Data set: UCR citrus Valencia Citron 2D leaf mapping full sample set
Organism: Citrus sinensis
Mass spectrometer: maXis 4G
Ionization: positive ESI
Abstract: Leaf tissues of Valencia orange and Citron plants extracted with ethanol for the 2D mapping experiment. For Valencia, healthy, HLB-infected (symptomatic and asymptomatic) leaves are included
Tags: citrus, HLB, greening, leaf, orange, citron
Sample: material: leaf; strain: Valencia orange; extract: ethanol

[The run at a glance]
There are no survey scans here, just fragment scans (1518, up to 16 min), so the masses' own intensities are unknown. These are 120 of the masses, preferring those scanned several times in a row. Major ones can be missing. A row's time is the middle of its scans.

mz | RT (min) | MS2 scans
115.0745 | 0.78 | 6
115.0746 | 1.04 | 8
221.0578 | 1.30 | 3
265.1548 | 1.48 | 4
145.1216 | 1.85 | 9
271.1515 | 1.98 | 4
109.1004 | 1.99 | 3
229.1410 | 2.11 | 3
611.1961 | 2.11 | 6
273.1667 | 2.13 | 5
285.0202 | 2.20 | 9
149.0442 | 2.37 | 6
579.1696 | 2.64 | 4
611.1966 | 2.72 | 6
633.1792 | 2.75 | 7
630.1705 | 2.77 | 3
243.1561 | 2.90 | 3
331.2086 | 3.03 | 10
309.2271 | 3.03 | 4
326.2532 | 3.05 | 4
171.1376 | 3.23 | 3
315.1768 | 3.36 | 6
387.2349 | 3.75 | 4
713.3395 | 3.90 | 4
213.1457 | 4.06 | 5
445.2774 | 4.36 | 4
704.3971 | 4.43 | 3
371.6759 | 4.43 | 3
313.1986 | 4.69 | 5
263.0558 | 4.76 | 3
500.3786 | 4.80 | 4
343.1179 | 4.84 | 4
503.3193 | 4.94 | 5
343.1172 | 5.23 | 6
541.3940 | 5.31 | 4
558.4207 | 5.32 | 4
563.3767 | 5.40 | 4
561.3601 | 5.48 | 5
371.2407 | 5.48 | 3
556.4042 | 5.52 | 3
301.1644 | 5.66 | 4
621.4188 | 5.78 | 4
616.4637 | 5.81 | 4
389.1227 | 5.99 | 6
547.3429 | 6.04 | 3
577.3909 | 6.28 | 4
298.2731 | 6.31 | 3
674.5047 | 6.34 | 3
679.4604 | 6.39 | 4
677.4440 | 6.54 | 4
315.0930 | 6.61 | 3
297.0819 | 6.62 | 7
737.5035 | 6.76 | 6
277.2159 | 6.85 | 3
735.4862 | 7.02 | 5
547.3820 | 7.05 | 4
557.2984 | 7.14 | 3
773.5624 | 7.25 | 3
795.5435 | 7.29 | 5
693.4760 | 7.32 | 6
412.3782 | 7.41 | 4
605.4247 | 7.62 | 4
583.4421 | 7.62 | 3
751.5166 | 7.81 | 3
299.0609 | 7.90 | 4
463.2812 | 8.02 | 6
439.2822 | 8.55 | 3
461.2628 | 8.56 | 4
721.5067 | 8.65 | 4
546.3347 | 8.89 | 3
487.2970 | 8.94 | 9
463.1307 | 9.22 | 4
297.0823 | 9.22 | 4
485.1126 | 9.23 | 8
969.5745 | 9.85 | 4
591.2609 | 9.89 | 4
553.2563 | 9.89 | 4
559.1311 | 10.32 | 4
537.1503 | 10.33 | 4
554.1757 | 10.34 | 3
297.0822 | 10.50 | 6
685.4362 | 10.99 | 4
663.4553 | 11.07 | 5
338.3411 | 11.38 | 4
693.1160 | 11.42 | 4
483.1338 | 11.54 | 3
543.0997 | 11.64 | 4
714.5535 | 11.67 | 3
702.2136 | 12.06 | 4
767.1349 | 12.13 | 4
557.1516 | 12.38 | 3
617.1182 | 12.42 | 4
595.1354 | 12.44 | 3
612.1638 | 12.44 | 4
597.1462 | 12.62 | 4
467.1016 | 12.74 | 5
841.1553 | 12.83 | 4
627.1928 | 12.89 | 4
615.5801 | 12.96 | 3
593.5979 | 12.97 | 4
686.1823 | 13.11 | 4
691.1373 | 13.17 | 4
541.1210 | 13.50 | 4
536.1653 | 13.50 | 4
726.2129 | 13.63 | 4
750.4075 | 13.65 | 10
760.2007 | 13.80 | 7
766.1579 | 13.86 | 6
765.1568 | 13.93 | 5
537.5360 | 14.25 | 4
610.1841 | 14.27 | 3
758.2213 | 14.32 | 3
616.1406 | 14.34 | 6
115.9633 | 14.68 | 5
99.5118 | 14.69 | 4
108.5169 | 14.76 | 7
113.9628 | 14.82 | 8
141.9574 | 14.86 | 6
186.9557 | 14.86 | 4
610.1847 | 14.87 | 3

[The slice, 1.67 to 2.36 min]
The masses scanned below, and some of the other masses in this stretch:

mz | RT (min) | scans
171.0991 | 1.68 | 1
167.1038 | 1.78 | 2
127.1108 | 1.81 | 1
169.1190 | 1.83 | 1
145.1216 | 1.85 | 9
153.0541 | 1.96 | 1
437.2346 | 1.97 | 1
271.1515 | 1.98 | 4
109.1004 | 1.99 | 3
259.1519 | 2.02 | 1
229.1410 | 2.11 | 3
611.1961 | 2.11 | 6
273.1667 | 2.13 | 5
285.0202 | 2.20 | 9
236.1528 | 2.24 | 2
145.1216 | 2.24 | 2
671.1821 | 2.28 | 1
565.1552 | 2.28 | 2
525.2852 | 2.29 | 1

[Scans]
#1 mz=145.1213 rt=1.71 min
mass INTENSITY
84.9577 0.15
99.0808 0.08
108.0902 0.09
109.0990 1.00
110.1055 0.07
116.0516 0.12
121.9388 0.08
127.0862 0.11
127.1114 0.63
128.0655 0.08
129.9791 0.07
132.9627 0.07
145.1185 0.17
Composition C8H17O2+; not identified further. This scan alone may not settle the call.

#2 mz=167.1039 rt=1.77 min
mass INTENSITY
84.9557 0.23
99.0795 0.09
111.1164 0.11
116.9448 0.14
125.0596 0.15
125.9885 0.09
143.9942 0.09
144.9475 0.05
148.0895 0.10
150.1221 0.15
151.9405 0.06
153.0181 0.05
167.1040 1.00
Composition C8H16NaO2+; not identified further. Another ion of the same compound would help confirm this.

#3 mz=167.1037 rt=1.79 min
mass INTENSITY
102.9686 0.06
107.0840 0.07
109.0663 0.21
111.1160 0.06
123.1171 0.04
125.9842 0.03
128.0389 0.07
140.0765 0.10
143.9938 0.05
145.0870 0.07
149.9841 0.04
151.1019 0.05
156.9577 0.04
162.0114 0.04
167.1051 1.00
Best ion formula, uncertain: C8H16NaO2+. Another ion of the same compound would help confirm this.

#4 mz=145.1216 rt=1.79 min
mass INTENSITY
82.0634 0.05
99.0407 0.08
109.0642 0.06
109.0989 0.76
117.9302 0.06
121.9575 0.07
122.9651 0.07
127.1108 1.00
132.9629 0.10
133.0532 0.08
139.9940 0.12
C8H17O2+; most likely C8H16O2 as [M+H]+. No structure assigned. This scan alone may not settle the call.
Peaks: 127.1108 C8H15O+ (loss of H2O)

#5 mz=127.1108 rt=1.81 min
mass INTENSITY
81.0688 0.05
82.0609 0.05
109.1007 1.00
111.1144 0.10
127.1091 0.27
Appears at about the same time as scan 4, and the two masses fit one molecule, C8H16O2, as [M+H]+ there and [M+H-H2O]+ here. So this ion is probably C8H15O+.
Peaks: 109.1007 C8H13+ (loss of H2O) | 81.0688 C6H9+ (loss of C2H6O)

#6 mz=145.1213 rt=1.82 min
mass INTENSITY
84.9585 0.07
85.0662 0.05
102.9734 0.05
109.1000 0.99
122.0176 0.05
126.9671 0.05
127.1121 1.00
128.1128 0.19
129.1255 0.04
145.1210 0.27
C8H17O2+; most likely C8H16O2 as [M+H]+. No structure assigned.
Chance of each structure for C8H16O2 [M+H]+: Tetrahydro-2,5-dimethyl-2H-pyranmethanol, CC1CCC(C)(CO)OC1: 13% | none of these: 87%
Peaks: 145.1210 C8H17O2+ (precursor) | 127.1121 C8H15O+ (loss of H2O) | 109.1000 C8H13+ (loss of 2 H2O)

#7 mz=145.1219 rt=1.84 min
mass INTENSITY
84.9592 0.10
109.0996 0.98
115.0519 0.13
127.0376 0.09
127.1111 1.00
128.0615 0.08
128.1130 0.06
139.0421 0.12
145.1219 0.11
C8H17O2+; most likely C8H16O2 as [M+H]+. No structure assigned.
Chance of each structure for C8H16O2 [M+H]+: Tetrahydro-2,5-dimethyl-2H-pyranmethanol, CC1CCC(C)(CO)OC1: 13% | none of these: 87%
Peaks: 145.1219 C8H17O2+ (precursor) | 127.1111 C8H15O+ (loss of H2O) | 109.0996 C8H13+ (loss of 2 H2O)

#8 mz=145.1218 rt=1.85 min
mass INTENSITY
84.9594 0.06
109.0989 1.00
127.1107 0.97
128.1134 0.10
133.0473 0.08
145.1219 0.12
Best ion formula, uncertain: C8H17O2+. This scan alone may not settle the call.

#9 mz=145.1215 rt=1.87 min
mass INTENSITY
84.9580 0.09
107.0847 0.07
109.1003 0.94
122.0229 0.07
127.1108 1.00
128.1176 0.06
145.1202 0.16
C8H17O2+; most likely C8H16O2 as [M+H]+. No structure assigned.
Chance of each structure for C8H16O2 [M+H]+: Tetrahydro-2,5-dimethyl-2H-pyranmethanol, CC1CCC(C)(CO)OC1: 13% | none of these: 87%
Peaks: 145.1202 C8H17O2+ (precursor) | 127.1108 C8H15O+ (loss of H2O) | 109.1003 C8H13+ (loss of 2 H2O)

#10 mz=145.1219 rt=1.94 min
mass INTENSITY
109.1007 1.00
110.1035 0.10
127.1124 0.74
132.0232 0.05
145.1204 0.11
C8H17O2+; most likely C8H16O2 as [M+H]+. No structure assigned.
Chance of each structure for C8H16O2 [M+H]+: Tetrahydro-2,5-dimethyl-2H-pyranmethanol, CC1CCC(C)(CO)OC1: 13% | none of these: 87%
Peaks: 145.1204 C8H17O2+ (precursor) | 127.1124 C8H15O+ (loss of H2O) | 109.1007 C8H13+ (loss of 2 H2O)

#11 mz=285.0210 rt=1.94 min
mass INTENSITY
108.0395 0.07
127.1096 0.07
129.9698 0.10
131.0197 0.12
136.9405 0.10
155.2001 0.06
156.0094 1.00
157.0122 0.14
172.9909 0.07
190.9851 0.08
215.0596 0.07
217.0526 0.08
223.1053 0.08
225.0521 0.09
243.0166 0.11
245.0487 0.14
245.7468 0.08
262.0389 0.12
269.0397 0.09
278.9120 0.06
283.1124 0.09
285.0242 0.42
[M+H]+ of C10H9ClN4O2S: Sulfaclozine, Nc1ccc(S(=O)(=O)Nc2cncc(Cl)n2)cc1, or an isomer much like it. Class: Benzene and substituted derivatives.
Chance of each structure for C10H9ClN4O2S [M+H]+: Sulfaclozine, Nc1ccc(S(=O)(=O)Nc2cncc(Cl)n2)cc1: 39% | Sulfachloropyridazine, Nc1ccc(S(=O)(=O)Nc2ccc(Cl)nn2)cc1: 25% | none of these: 36%
Peaks: 225.0521 C9H10ClN4O+ (loss of COS) | 217.0526 C10H9N4S+ (loss of HClO2)

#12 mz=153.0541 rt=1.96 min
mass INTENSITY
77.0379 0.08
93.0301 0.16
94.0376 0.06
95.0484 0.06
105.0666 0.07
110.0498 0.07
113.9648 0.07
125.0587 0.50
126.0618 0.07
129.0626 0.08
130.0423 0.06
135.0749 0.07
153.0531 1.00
C8H9O3+; most likely C8H8O3 as [M+H]+. No structure assigned.

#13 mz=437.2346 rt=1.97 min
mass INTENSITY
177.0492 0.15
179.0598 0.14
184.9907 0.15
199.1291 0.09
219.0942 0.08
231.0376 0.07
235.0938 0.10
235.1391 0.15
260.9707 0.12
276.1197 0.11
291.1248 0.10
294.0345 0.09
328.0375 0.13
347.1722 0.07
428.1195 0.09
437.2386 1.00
Composition C18H38NaO10+; not identified further. Another ion of the same compound would help confirm this.

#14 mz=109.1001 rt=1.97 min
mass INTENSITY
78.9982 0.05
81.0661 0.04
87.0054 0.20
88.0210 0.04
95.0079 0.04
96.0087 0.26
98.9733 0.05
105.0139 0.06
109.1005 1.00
Best ion formula, uncertain: C8H13+. This scan alone may not settle the call.

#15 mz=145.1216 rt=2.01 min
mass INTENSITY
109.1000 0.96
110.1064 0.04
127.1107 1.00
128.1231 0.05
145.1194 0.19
C8H17O2+; most likely C8H16O2 as [M+H]+. No structure assigned.
Chance of each structure for C8H16O2 [M+H]+: Tetrahydro-2,5-dimethyl-2H-pyranmethanol, CC1CCC(C)(CO)OC1: 13% | none of these: 87%
Peaks: 127.1107 C8H15O+ (loss of H2O) | 109.1000 C8H13+ (loss of 2 H2O)

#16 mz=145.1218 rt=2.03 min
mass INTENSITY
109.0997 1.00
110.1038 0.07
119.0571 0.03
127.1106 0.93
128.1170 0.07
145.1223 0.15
C8H17O2+; most likely C8H16O2 as [M+H]+. No structure assigned.
Chance of each structure for C8H16O2 [M+H]+: Tetrahydro-2,5-dimethyl-2H-pyranmethanol, CC1CCC(C)(CO)OC1: 13% | none of these: 87%
Peaks: 145.1223 C8H17O2+ (precursor) | 127.1106 C8H15O+ (loss of H2O) | 109.0997 C8H13+ (loss of 2 H2O)

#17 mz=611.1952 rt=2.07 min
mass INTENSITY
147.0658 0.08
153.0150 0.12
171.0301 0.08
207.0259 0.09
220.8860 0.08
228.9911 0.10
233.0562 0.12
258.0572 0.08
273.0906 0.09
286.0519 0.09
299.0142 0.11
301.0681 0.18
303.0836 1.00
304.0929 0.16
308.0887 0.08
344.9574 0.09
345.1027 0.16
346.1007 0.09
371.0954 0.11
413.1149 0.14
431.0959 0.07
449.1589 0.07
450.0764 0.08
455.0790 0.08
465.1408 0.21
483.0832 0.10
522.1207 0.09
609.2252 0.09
Composition C28H35O15+; not identified further. Class: Flavonoids.
Chance of each structure for C28H34O15 [M+H]+: Hesperidin, COc1ccc(C2CC(=O)c3c(O)cc(OC4OC(COC5OC(C)C(O)C(O)C5O)C(O)C(O)C4O)cc3O2)cc1O: 10% | COc1ccc(C=CC(=O)c2c(O)cc(OC3OC(CO)C(O)C(O)C3OC3OC(C)C(O)C(O)C3O)cc2O)cc1O: 3% | COc1cc(O)cc(C2CC(=O)c3c(O)cc(OC4OC(CO)C(O)C(O)C4OC4OC(C)C(O)C(O)C4O)cc3O2)c1: 3% | none of these: 84%
Peaks: 465.1408 C22H25O11+ | 455.0790 C19H19O13+ | 449.1589 C26H25O7+ | 431.0959 C21H19O10+ | 371.0954 C16H19O10+ | 345.1027 C11H21O12+ | 303.0836 C16H15O6+ | 301.0681 C16H13O6+ | 273.0906 C19H13O2+ | 147.0658 C6H11O4+

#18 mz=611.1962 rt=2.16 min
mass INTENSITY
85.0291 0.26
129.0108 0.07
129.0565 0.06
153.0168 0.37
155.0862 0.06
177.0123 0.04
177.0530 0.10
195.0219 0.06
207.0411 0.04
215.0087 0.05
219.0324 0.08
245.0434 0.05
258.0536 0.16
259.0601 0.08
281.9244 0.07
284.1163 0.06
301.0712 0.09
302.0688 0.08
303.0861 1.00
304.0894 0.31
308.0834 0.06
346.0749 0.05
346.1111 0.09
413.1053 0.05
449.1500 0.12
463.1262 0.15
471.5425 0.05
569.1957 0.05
C28H35O15+; most likely C28H34O15 as [M+H]+. No structure assigned.
Chance of each structure for C28H34O15 [M+H]+: Neohesperidin, COc1ccc(C2CC(=O)c3c(O)cc(OC4OC(CO)C(O)C(O)C4OC4OC(C)C(O)C(O)C4O)cc3O2)cc1O: 17% | Hesperidin, COc1ccc(C2CC(=O)c3c(O)cc(OC4OC(COC5OC(C)C(O)C(O)C5O)C(O)C(O)C4O)cc3O2)cc1O: 12% | COc1cc(C2CC(=O)c3c(O)cc(OC4OC(CO)C(O)C(O)C4OC4OC(C)C(O)C(O)C4O)cc3O2)ccc1O: 5% | COc1cc(O)cc(C2CC(=O)c3c(O)cc(OC4OC(CO)C(O)C(O)C4OC4OC(C)C(O)C(O)C4O)cc3O2)c1: 3% | COc1ccc(C2CC(=O)c3c(O)cc(OC4OC(CO)C(OC5OC(C)C(O)C(O)C5O)C(O)C4O)cc3O2)cc1O: 3% | none of these: 60%
Peaks: 413.1053 C18H21O11+ | 303.0861 C16H15O6+ | 301.0712 C16H13O6+ | 259.0601 C14H11O5+ | 245.0434 C13H9O5+ | 177.0530 C10H9O3+ | 155.0862 C12H11+ | 153.0168 C7H5O4+ | 85.0291 C4H5O2+

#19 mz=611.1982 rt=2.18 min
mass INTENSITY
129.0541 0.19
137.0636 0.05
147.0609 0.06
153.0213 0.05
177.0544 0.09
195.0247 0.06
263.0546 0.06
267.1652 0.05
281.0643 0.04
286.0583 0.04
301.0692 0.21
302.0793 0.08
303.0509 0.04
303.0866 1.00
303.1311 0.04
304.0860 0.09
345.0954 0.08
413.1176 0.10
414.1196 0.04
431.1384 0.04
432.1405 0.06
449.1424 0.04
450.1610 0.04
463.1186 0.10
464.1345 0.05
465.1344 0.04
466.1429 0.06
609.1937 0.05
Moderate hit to Hesperidin, COc1ccc(C2CC(=O)c3c(O)cc(OC4OC(COC5OC(C)C(O)C(O)C5O)C(O)C(O)C4O)cc3O2)cc1O; C28H34O15 as [M+H]+. The formula is firmer than the structure. Alternative with the same formula: Neohesperidin (COc1ccc(C2CC(=O)c3c(O)cc(OC4OC(CO)C(O)C(O)C4OC4OC(C)C(O)C(O)C4O)cc3O2)cc1O). Class: Phenylpropanoids and polyketides > Flavonoids.
Peaks: 465.1344 C22H25O11+ | 449.1424 C22H25O10+ | 431.1384 C15H27O14+ | 345.0954 C18H17O7+ | 303.0866 C16H15O6+ | 301.0692 C16H13O6+ | 281.0643 C13H13O7+ | 263.0546 C13H11O6+ | 177.0544 C10H9O3+ | 129.0541 C6H9O3+

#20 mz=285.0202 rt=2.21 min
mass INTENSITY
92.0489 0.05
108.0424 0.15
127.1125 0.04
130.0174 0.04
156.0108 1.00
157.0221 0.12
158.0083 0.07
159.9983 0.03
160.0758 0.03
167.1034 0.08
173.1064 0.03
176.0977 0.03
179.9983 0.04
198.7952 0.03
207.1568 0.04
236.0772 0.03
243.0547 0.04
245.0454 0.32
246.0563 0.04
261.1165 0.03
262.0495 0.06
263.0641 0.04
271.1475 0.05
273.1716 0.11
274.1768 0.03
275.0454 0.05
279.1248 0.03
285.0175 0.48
Composition C10H10ClN4O2S+; not identified further. Class: Benzene and substituted derivatives. Possibly formed in the source.
Peaks: 285.0175 C10H10ClN4O2S+ (precursor) | 156.0108 C6H6NO2S+ | 92.0489 C6H6N+

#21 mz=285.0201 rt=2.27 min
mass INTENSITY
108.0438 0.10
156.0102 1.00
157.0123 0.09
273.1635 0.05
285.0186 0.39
Composition C10H10ClN4O2S+; not identified further. Class: Benzene and substituted derivatives. Possibly formed in the source.
Peaks: 285.0186 C10H10ClN4O2S+ (precursor) | 156.0102 C6H6NO2S+ | 108.0438 C6H6NO+

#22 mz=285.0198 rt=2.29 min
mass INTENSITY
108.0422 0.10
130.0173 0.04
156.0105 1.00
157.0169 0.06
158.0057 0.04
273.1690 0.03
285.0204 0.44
Composition C10H10ClN4O2S+; not identified further. Class: Benzene and substituted derivatives. Possibly formed in the source.
Peaks: 285.0204 C10H10ClN4O2S+ (precursor) | 156.0105 C6H6NO2S+

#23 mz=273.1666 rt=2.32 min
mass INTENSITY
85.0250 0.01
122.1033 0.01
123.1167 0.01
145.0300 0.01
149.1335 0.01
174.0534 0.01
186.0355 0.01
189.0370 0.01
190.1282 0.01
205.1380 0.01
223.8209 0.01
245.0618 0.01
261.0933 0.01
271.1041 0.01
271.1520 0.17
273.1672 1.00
Composition C12H26NaO5+; not identified further. Another ion of the same compound would help confirm this.

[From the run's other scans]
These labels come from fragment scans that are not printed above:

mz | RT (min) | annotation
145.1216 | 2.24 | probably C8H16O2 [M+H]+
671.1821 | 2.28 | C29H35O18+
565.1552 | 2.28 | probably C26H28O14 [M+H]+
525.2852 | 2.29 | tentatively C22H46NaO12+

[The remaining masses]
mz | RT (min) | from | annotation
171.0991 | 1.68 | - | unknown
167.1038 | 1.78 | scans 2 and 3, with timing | probably [M+Na]+ of the molecule that gives 145.1216 (C8H16O2)
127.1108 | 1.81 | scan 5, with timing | probably [M+H-H2O]+ of the molecule that gives 145.1216 (C8H16O2)
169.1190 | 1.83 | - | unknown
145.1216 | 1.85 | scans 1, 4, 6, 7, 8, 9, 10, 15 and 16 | probably C8H16O2 [M+H]+
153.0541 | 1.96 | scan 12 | probably C8H8O3 [M+H]+
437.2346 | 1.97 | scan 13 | probably C18H38NaO10+
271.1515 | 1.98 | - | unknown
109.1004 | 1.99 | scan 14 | tentatively C8H13+
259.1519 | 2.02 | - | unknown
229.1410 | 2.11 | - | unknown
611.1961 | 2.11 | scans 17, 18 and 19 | tentatively Hesperidin or an isomer, C28H34O15 [M+H]+
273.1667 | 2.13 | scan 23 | probably C12H26NaO5+
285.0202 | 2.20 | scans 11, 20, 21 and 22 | Sulfaclozine or an isomer, C10H9ClN4O2S [M+H]+, often an added standard
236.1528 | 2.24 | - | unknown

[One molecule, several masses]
- At 1.85 min, 3 masses probably come from one molecule, C8H16O2: 145.1216 [M+H]+, 167.1038 [M+Na]+ and 127.1108 [M+H-H2O]+.